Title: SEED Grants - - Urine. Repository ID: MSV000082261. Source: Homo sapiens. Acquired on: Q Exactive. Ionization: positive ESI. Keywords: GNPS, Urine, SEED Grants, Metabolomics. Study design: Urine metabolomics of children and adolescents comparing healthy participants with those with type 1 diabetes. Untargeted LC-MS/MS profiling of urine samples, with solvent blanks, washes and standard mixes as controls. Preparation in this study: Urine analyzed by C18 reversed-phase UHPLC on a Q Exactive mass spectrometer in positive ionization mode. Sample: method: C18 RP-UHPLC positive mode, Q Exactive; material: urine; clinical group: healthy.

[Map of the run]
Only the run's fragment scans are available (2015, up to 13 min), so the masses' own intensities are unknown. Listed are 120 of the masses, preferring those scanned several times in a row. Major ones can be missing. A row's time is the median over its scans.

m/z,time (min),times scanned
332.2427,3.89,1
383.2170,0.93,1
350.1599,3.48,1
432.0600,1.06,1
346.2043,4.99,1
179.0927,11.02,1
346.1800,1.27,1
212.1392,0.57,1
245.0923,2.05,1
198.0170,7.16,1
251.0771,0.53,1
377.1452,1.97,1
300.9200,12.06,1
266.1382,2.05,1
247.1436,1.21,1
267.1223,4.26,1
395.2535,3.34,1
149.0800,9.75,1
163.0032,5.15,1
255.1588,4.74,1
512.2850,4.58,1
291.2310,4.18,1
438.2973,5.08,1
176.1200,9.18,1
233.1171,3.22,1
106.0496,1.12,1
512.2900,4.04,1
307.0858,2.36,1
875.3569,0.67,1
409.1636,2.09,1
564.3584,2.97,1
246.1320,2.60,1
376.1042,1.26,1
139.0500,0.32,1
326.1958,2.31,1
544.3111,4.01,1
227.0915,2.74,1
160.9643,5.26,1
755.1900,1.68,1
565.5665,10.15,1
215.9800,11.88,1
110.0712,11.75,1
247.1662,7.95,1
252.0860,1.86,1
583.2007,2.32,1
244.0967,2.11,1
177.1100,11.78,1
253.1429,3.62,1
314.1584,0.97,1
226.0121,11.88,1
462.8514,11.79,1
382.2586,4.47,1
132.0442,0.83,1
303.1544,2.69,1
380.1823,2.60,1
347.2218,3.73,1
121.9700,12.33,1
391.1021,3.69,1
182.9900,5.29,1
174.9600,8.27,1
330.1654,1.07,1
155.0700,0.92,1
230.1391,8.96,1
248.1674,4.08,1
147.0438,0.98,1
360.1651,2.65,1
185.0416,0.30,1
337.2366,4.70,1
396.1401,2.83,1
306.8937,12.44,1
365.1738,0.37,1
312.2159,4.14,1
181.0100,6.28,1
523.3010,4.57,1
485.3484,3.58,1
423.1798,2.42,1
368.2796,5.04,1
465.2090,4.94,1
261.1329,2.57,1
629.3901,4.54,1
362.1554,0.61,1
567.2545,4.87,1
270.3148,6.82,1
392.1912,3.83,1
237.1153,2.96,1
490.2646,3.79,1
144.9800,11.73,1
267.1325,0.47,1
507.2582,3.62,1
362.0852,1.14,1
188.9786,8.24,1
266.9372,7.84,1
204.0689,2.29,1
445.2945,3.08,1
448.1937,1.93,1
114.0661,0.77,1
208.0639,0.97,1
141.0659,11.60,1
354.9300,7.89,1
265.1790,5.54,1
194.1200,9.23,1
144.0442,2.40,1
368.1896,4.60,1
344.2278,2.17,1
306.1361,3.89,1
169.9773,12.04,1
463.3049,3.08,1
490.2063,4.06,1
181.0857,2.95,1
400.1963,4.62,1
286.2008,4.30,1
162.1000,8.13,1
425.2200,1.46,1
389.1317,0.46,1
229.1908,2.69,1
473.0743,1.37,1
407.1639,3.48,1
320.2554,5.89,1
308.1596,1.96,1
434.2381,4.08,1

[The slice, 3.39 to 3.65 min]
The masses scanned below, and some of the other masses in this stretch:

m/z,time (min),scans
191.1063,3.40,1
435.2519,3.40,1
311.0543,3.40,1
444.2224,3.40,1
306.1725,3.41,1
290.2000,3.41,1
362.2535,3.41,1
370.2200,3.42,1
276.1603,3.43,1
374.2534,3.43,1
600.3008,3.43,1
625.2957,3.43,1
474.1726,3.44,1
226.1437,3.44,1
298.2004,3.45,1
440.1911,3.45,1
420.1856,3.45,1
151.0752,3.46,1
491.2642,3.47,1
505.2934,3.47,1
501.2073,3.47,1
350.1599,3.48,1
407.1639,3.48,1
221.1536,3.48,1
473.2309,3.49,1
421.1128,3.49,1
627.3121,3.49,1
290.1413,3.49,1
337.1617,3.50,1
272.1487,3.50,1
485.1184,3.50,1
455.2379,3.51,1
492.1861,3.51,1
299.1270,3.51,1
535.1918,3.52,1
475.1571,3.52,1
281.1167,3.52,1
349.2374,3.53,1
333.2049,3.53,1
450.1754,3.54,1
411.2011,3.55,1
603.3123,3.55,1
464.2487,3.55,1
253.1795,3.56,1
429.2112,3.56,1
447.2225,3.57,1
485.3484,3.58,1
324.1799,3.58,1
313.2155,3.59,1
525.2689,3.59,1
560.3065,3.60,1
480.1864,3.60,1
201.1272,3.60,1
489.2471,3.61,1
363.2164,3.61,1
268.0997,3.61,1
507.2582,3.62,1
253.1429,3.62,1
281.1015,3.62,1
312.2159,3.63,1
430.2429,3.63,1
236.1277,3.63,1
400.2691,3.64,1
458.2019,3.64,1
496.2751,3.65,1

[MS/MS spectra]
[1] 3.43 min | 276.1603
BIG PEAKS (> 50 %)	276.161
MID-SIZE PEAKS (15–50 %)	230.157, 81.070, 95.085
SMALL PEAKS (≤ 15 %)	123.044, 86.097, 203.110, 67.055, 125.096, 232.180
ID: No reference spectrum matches. No confident formula. By mass alone: 123.044 C7H7O2+, 95.085 C7H11+, 86.097 C5H12N+, 81.070 C6H9+, 67.055 C5H7+. Commonly read as 86.097 (leucine or isoleucine immonium), though other structures fit.

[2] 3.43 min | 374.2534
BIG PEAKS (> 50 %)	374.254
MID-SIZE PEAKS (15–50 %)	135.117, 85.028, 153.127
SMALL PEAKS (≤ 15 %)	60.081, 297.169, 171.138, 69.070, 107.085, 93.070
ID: acylcarnitine; CAR 12:1;O2; C19H35NO6; [M+H]+. The places of the oxygens and of any double bond are not determined.

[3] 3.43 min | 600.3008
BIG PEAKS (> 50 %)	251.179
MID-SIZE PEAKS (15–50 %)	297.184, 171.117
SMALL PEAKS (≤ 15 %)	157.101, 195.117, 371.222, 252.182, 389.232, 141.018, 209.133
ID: Fragments: 297.184 C20H25O2+, 251.179 C19H23+. Best ion formula, uncertain: C29H46NO12+.

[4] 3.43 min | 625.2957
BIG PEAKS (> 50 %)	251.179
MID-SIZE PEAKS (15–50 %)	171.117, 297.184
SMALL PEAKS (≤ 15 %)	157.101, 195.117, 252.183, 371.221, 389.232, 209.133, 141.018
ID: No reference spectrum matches. Ranked ion formulas (unconfirmed): C30H45N2O12+ 0.27. By mass alone: 171.117 C13H15+, 157.101 C12H13+.

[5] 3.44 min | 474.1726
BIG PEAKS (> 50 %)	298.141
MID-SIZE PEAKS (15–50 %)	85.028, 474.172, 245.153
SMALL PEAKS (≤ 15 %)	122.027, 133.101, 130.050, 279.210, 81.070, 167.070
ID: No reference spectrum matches. Ranked ion formulas (unconfirmed): C20H32N3O6S2+ 0.08. Mass differences fit C6H8O6 to 298.141. By mass alone: 133.101 C10H13+, 130.050 C5H8NO3+, 85.028 C4H5O2+, 81.070 C6H9+.

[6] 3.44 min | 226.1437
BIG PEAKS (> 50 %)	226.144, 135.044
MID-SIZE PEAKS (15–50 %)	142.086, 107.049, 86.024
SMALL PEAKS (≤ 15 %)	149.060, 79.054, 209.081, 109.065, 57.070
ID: Fragment formulas: 142.086 C7H12NO2+, 107.049 C7H7O+. Composition C12H20NO3+; not identified further.

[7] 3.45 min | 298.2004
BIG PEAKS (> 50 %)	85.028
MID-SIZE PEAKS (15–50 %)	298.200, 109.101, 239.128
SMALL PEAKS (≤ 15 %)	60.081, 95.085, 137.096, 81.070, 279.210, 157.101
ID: [M+H]+ of CAR 9:2, C16H27NO4 (rule-based lipid annotation).

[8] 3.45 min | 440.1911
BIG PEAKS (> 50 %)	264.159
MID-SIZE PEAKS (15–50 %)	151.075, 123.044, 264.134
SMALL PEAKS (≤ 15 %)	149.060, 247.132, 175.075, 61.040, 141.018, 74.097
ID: C21H30NO9+; most likely C21H29NO9 as [M+H]+. No structure assigned.

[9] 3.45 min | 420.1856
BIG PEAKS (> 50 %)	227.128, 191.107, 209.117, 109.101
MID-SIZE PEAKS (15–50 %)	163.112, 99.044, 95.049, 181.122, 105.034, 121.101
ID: C18H30NO10+; most likely C18H26O10 as [M+NH4]+. No structure assigned.

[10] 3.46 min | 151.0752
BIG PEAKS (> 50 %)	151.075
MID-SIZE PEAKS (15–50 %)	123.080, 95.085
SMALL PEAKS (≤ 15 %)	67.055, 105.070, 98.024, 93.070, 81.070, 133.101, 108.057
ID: Composition C9H11O2+; not identified further.

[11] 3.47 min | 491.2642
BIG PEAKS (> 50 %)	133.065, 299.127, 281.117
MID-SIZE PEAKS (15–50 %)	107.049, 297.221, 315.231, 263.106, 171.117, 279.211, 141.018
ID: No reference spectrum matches. Ranked ion formulas (unconfirmed): C27H39O8+ 0.80. By mass alone: 171.117 C13H15+, 107.049 C7H7O+.

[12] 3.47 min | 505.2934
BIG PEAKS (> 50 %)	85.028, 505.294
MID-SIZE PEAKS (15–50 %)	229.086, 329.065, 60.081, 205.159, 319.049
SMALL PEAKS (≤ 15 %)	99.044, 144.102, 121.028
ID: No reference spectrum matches. No confident formula. By mass alone: 144.102 C7H14NO2+, 99.044 C5H7O2+, 85.028 C4H5O2+, 60.081 C3H10N+. Commonly read as 85.028 (the acylcarnitine marker), though other structures fit.

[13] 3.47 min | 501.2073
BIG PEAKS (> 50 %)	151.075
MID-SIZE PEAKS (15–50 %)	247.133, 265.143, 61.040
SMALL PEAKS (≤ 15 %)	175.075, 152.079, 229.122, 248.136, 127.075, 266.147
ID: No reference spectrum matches. Ranked ion formulas (unconfirmed): C22H33N2O11+ 0.57.

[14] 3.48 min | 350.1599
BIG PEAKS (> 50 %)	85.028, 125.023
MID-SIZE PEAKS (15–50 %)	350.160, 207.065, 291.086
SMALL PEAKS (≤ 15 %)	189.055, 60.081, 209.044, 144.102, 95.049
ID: Composition C18H24NO6+; not identified further.

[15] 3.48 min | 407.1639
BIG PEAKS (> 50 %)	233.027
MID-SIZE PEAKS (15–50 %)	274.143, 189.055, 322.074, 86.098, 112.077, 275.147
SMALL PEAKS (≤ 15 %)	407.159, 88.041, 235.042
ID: Best ion formula, uncertain: C20H27N2O5S+. This scan alone may not settle the call.

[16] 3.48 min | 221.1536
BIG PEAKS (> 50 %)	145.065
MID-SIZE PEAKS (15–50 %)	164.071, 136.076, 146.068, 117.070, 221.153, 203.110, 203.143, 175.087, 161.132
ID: Fragments: 203.143 C14H19O+, 161.132 C12H17+, 117.070 C9H9+. C14H21O2+; most likely C14H20O2 as [M+H]+. No structure assigned. Much of the strong signal is not assigned to this ion.

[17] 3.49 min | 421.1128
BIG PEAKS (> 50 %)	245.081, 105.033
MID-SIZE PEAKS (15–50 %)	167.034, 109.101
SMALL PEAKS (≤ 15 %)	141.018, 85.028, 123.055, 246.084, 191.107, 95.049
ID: C20H21O10+; most likely C20H20O10 as [M+H]+. No structure assigned. Likely class: Organooxygen compounds.

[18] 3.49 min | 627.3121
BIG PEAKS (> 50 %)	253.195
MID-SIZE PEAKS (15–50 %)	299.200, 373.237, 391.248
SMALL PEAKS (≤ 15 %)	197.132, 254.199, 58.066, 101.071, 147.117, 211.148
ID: Peaks explained: 299.200 C20H27O2+, 253.195 C19H25+. Best ion formula, uncertain: C30H47N2O12+.

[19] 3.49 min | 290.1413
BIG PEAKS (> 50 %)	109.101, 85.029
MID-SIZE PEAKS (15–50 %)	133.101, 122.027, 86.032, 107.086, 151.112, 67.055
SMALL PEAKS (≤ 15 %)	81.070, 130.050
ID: Best ion formula, uncertain: C13H24NO4S+. This ion alone may not settle the call.

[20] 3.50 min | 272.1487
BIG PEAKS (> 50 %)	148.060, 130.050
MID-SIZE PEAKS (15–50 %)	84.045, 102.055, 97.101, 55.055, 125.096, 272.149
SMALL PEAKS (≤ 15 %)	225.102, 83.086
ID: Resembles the [M+H-H2O]+ spectrum of 3-hydroxylauroyl glutamic acid (CCCCCCCCCC(O)CC(=O)NC(CCC(=O)O)C(=O)O, m/z 328.2118); the precursor differs by -C4H8. (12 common, 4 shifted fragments) Ion formula C13H22NO5+. The formula is firmer than the structure.

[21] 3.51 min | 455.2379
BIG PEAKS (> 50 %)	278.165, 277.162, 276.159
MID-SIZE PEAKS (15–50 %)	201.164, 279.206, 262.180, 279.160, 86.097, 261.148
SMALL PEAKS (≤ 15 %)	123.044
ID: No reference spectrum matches. No confident formula. Mass differences fit C6H8O6 to 279.206. By mass alone: 123.044 C7H7O2+, 86.097 C5H12N+. Commonly read as 86.097 (leucine or isoleucine immonium), though other structures fit.

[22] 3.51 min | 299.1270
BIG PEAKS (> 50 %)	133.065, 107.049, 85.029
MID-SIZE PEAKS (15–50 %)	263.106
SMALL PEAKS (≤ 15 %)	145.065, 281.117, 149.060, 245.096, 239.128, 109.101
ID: Neutral losses: H4O2 (two waters) to 263.106. [M+H]+ of C18H18O4. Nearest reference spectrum Enterolactone, O=C1OCC(Cc2cccc(O)c2)C1Cc1cccc(O)c1; the fit is partial, so an isomer is as likely.

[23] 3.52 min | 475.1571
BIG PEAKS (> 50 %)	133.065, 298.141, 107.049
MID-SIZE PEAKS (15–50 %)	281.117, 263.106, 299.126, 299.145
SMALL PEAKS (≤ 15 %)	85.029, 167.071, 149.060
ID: Fragment formulas: 281.117 C18H17O3+, 263.106 C18H15O2+, 133.065 C9H9O+, 107.049 C7H7O+. C24H27O10+; most likely C24H26O10 as [M+H]+. No structure assigned.
Possible structures for C24H26O10 [M+H]+ (probability): Enterolactone 3''-glucuronide, O=C1OCC(Cc2cccc(OC3OC(C(=O)O)C(O)C(O)C3O)c2)C1Cc1cccc(O)c1, p=0.13 | Enterolactone 3'-glucuronide, O=C1OCC(Cc2cccc(O)c2)C1Cc1cccc(OC2OC(C(=O)O)C(O)C(O)C2O)c1, p=0.10 | not listed, p=0.77

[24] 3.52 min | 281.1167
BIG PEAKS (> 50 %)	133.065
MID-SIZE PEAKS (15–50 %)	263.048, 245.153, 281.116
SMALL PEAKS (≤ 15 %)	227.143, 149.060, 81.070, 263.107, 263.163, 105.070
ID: Composition C18H17O3+; not identified further.

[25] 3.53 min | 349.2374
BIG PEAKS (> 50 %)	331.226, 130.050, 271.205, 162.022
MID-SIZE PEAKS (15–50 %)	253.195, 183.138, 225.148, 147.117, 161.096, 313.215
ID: Composition C21H33O4+; not identified further. May be an in-source fragment.

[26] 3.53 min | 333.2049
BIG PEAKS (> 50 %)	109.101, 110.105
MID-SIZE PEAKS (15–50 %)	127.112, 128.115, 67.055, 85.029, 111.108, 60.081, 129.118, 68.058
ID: Composition C20H29O4+; not identified further.

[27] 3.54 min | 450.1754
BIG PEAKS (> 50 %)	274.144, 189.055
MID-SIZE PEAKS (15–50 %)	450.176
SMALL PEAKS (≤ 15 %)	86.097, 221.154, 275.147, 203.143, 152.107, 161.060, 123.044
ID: C22H28NO9+; most likely C22H27NO9 as [M+H]+. No structure assigned.
Possible structures for C22H27NO9 [M+H]+ (probability): O=C(O)C1OC(Oc2cc(C=CC=CC(=O)N3CCCCC3)ccc2O)C(O)C(O)C1O, p=0.19 | O=C(O)C1OC(Oc2ccc(C=CC=CC(=O)N3CCCCC3)cc2O)C(O)C(O)C1O (in silico), p=0.07 | not listed, p=0.74

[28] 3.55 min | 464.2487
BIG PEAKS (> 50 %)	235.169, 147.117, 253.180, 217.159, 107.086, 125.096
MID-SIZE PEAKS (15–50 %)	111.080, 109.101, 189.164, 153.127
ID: Fragment formulas: 235.169 C15H23O2+, 147.117 C11H15+. C21H38NO10+; most likely C21H34O10 as [M+NH4]+. No structure assigned.

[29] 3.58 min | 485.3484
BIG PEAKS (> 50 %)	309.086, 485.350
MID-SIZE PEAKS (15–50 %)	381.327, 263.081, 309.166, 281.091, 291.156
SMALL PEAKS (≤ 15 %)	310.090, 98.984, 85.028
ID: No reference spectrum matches. No confident formula. By mass alone: 85.028 C4H5O2+.

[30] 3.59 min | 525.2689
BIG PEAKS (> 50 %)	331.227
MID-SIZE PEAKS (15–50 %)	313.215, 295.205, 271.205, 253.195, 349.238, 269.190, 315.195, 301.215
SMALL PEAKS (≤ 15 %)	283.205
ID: Assigned ions: 349.238 C21H33O4+, 331.227 C21H31O3+, 313.215 C21H29O2+, 295.205 C21H27O+, 271.205 C19H27O+, 253.195 C19H25+. C27H41O10+; most likely C27H40O10 as [M+H]+. No structure assigned.
Possible structures (probability): CC12CC(=O)C3C(CCC4CC(OC5OC(C(=O)O)C(O)C(O)C5O)CCC43C)C1CCC2C(=O)CO as [M+H]+, p=0.17 | Cortolone-3-glucuronide, CC12CC(OC3OC(C(=O)O)C(O)C(O)C3O)CCC1CCC1C2C(=O)CC2(C)C1CCC2(O)C(O)CO as [M+H-H2O]+, p=0.11 | CC12CC(=O)C3C(CCC4CC(O)CCC43C)C1CCC2C(=O)COC1OC(C(=O)O)C(O)C(O)C1O as [M+H]+, p=0.10 | not listed, p=0.62

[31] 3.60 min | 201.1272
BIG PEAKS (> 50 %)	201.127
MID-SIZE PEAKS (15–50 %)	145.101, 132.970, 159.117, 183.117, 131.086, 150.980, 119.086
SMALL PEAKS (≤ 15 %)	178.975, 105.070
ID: Fragments: 183.117 C14H15+, 159.117 C12H15+, 145.101 C11H13+, 131.086 C10H11+. Composition C14H17O+; not identified further.

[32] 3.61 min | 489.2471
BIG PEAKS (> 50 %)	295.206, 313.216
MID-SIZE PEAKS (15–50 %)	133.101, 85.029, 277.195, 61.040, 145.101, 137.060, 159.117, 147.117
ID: Fragments: 313.216 C21H29O2+, 295.206 C21H27O+, 133.101 C10H13+, 85.029 C4H5O2+. Composition C27H37O8+; not identified further.
Possible structures (probability): CC12CC(=O)C3C(CCC4CC(O)CCC43C)C1CCC2C(=O)COC1OC(C(=O)O)C(O)C(O)C1O as [M+H-2H2O]+, p=0.13 | C#CC1(OC2OC(C(=O)O)C(O)C(O)C2O)CCC2C3CCC4=CC(=O)CCC4C3CCC21CC as [M+H]+, p=0.03 | CC12CC(=O)C3C(CCC4CC(OC5OC(C(=O)O)C(O)C(O)C5O)CCC43C)C1CCC2C(=O)CO as [M+H-2H2O]+, p=0.03 | not listed, p=0.81

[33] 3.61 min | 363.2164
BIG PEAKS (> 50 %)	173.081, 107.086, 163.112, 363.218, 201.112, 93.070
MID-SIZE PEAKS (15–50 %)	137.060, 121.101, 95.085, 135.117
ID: Fragments: 201.112 C10H17O4+, 173.081 C8H13O4+, 163.112 C11H15O+, 137.060 C8H9O2+, 107.086 C8H11+, 93.070 C7H9+. C21H31O5+; most likely C21H30O5 as [M+H]+. No structure assigned.
Possible structures for C21H30O5 [M+H]+ (probability): CC12CCC3C(CCC4=CC(=O)CC(O)C43C)C1CCC2C(=O)C(O)O, p=0.08 | Hydrocortisone, CC12CCC(=O)C=C1CCC1C2C(O)CC2(C)C1CCC2(O)C(=O)CO, p=0.04 | COC1C=C(CCC2(C)C(C)CCC3(C)C(C(=O)O)=CCCC32)C(=O)O1, p=0.03 | not listed, p=0.85

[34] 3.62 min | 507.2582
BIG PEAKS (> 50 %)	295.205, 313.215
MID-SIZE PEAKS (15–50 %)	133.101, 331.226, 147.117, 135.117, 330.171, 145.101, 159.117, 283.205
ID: Elutes with scan 30, and together they fit one molecule, C27H40O10, as [M+H]+ there and [M+H-H2O]+ here. So this ion is probably C27H39O9+.

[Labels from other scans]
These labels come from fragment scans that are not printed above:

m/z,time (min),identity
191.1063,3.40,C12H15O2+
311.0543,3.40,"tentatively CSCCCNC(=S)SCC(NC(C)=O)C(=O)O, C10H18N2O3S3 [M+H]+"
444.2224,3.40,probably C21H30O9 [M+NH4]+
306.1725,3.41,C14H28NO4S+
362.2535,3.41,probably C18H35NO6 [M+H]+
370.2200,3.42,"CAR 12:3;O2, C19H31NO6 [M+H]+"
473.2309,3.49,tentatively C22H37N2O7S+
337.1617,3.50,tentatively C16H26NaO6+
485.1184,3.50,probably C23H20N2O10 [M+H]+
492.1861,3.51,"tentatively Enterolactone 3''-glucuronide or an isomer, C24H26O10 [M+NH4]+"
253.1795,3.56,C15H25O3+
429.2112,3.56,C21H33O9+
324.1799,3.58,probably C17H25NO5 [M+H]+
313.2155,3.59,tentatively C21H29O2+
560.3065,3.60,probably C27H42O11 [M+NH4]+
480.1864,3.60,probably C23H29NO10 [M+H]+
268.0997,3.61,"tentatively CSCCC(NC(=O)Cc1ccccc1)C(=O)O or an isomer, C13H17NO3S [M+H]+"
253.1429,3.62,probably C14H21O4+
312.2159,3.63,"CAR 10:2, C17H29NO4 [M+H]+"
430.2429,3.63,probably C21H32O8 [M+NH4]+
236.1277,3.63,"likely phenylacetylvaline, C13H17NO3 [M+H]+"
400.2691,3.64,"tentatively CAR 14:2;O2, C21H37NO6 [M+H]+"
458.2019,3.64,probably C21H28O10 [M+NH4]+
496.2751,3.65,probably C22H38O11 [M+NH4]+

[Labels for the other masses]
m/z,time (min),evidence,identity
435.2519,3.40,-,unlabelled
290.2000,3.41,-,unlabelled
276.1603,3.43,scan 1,unlabelled
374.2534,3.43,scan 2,"CAR 12:1;O2, C19H35NO6 [M+H]+"
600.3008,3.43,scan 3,tentatively C29H46NO12+
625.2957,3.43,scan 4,unlabelled
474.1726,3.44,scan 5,unlabelled
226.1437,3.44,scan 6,C12H20NO3+
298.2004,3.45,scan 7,"CAR 9:2, C16H27NO4 [M+H]+"
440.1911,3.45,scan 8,probably C21H29NO9 [M+H]+
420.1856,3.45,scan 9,probably C18H26O10 [M+NH4]+
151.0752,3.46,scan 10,C9H11O2+
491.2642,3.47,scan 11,unlabelled
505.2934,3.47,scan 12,unlabelled
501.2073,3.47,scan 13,unlabelled
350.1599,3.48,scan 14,C18H24NO6+
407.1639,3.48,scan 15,tentatively C20H27N2O5S+
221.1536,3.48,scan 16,probably C14H20O2 [M+H]+ (the spectrum may be mixed)
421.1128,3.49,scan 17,probably C20H20O10 [M+H]+
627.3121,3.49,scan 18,tentatively C30H47N2O12+
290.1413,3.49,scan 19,tentatively C13H24NO4S+
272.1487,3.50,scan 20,C13H22NO5+
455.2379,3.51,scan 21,unlabelled
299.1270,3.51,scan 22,"tentatively Enterolactone or an isomer, C18H18O4 [M+H]+"
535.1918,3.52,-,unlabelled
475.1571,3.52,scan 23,probably C24H26O10 [M+H]+
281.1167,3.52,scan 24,C18H17O3+
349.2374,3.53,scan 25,C21H33O4+
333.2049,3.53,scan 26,C20H29O4+
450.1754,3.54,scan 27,probably C22H27NO9 [M+H]+
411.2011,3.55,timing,probably [M+H-2H2O]+ of the molecule that gives 464.2487 (C21H34O10)
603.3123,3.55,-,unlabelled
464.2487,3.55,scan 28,probably C21H34O10 [M+NH4]+
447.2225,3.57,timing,probably [M+H]+ of the molecule that gives 464.2487 (C21H34O10)
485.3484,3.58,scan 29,unlabelled
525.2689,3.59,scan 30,probably C27H40O10 [M+H]+
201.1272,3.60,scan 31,C14H17O+
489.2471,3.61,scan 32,C27H37O8+
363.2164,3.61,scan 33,probably C21H30O5 [M+H]+
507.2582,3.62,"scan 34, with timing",probably [M+H-H2O]+ of the molecule that gives 525.2689 (C27H40O10)
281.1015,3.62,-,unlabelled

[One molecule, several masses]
- At 3.55 min, 3 masses probably come from one molecule, C21H34O10: 464.2487 [M+NH4]+, 447.2225 [M+H]+ and 411.2011 [M+H-2H2O]+.
- At 3.59 min, 2 masses probably come from one molecule, C27H40O10: 525.2689 [M+H]+ and 507.2582 [M+H-H2O]+.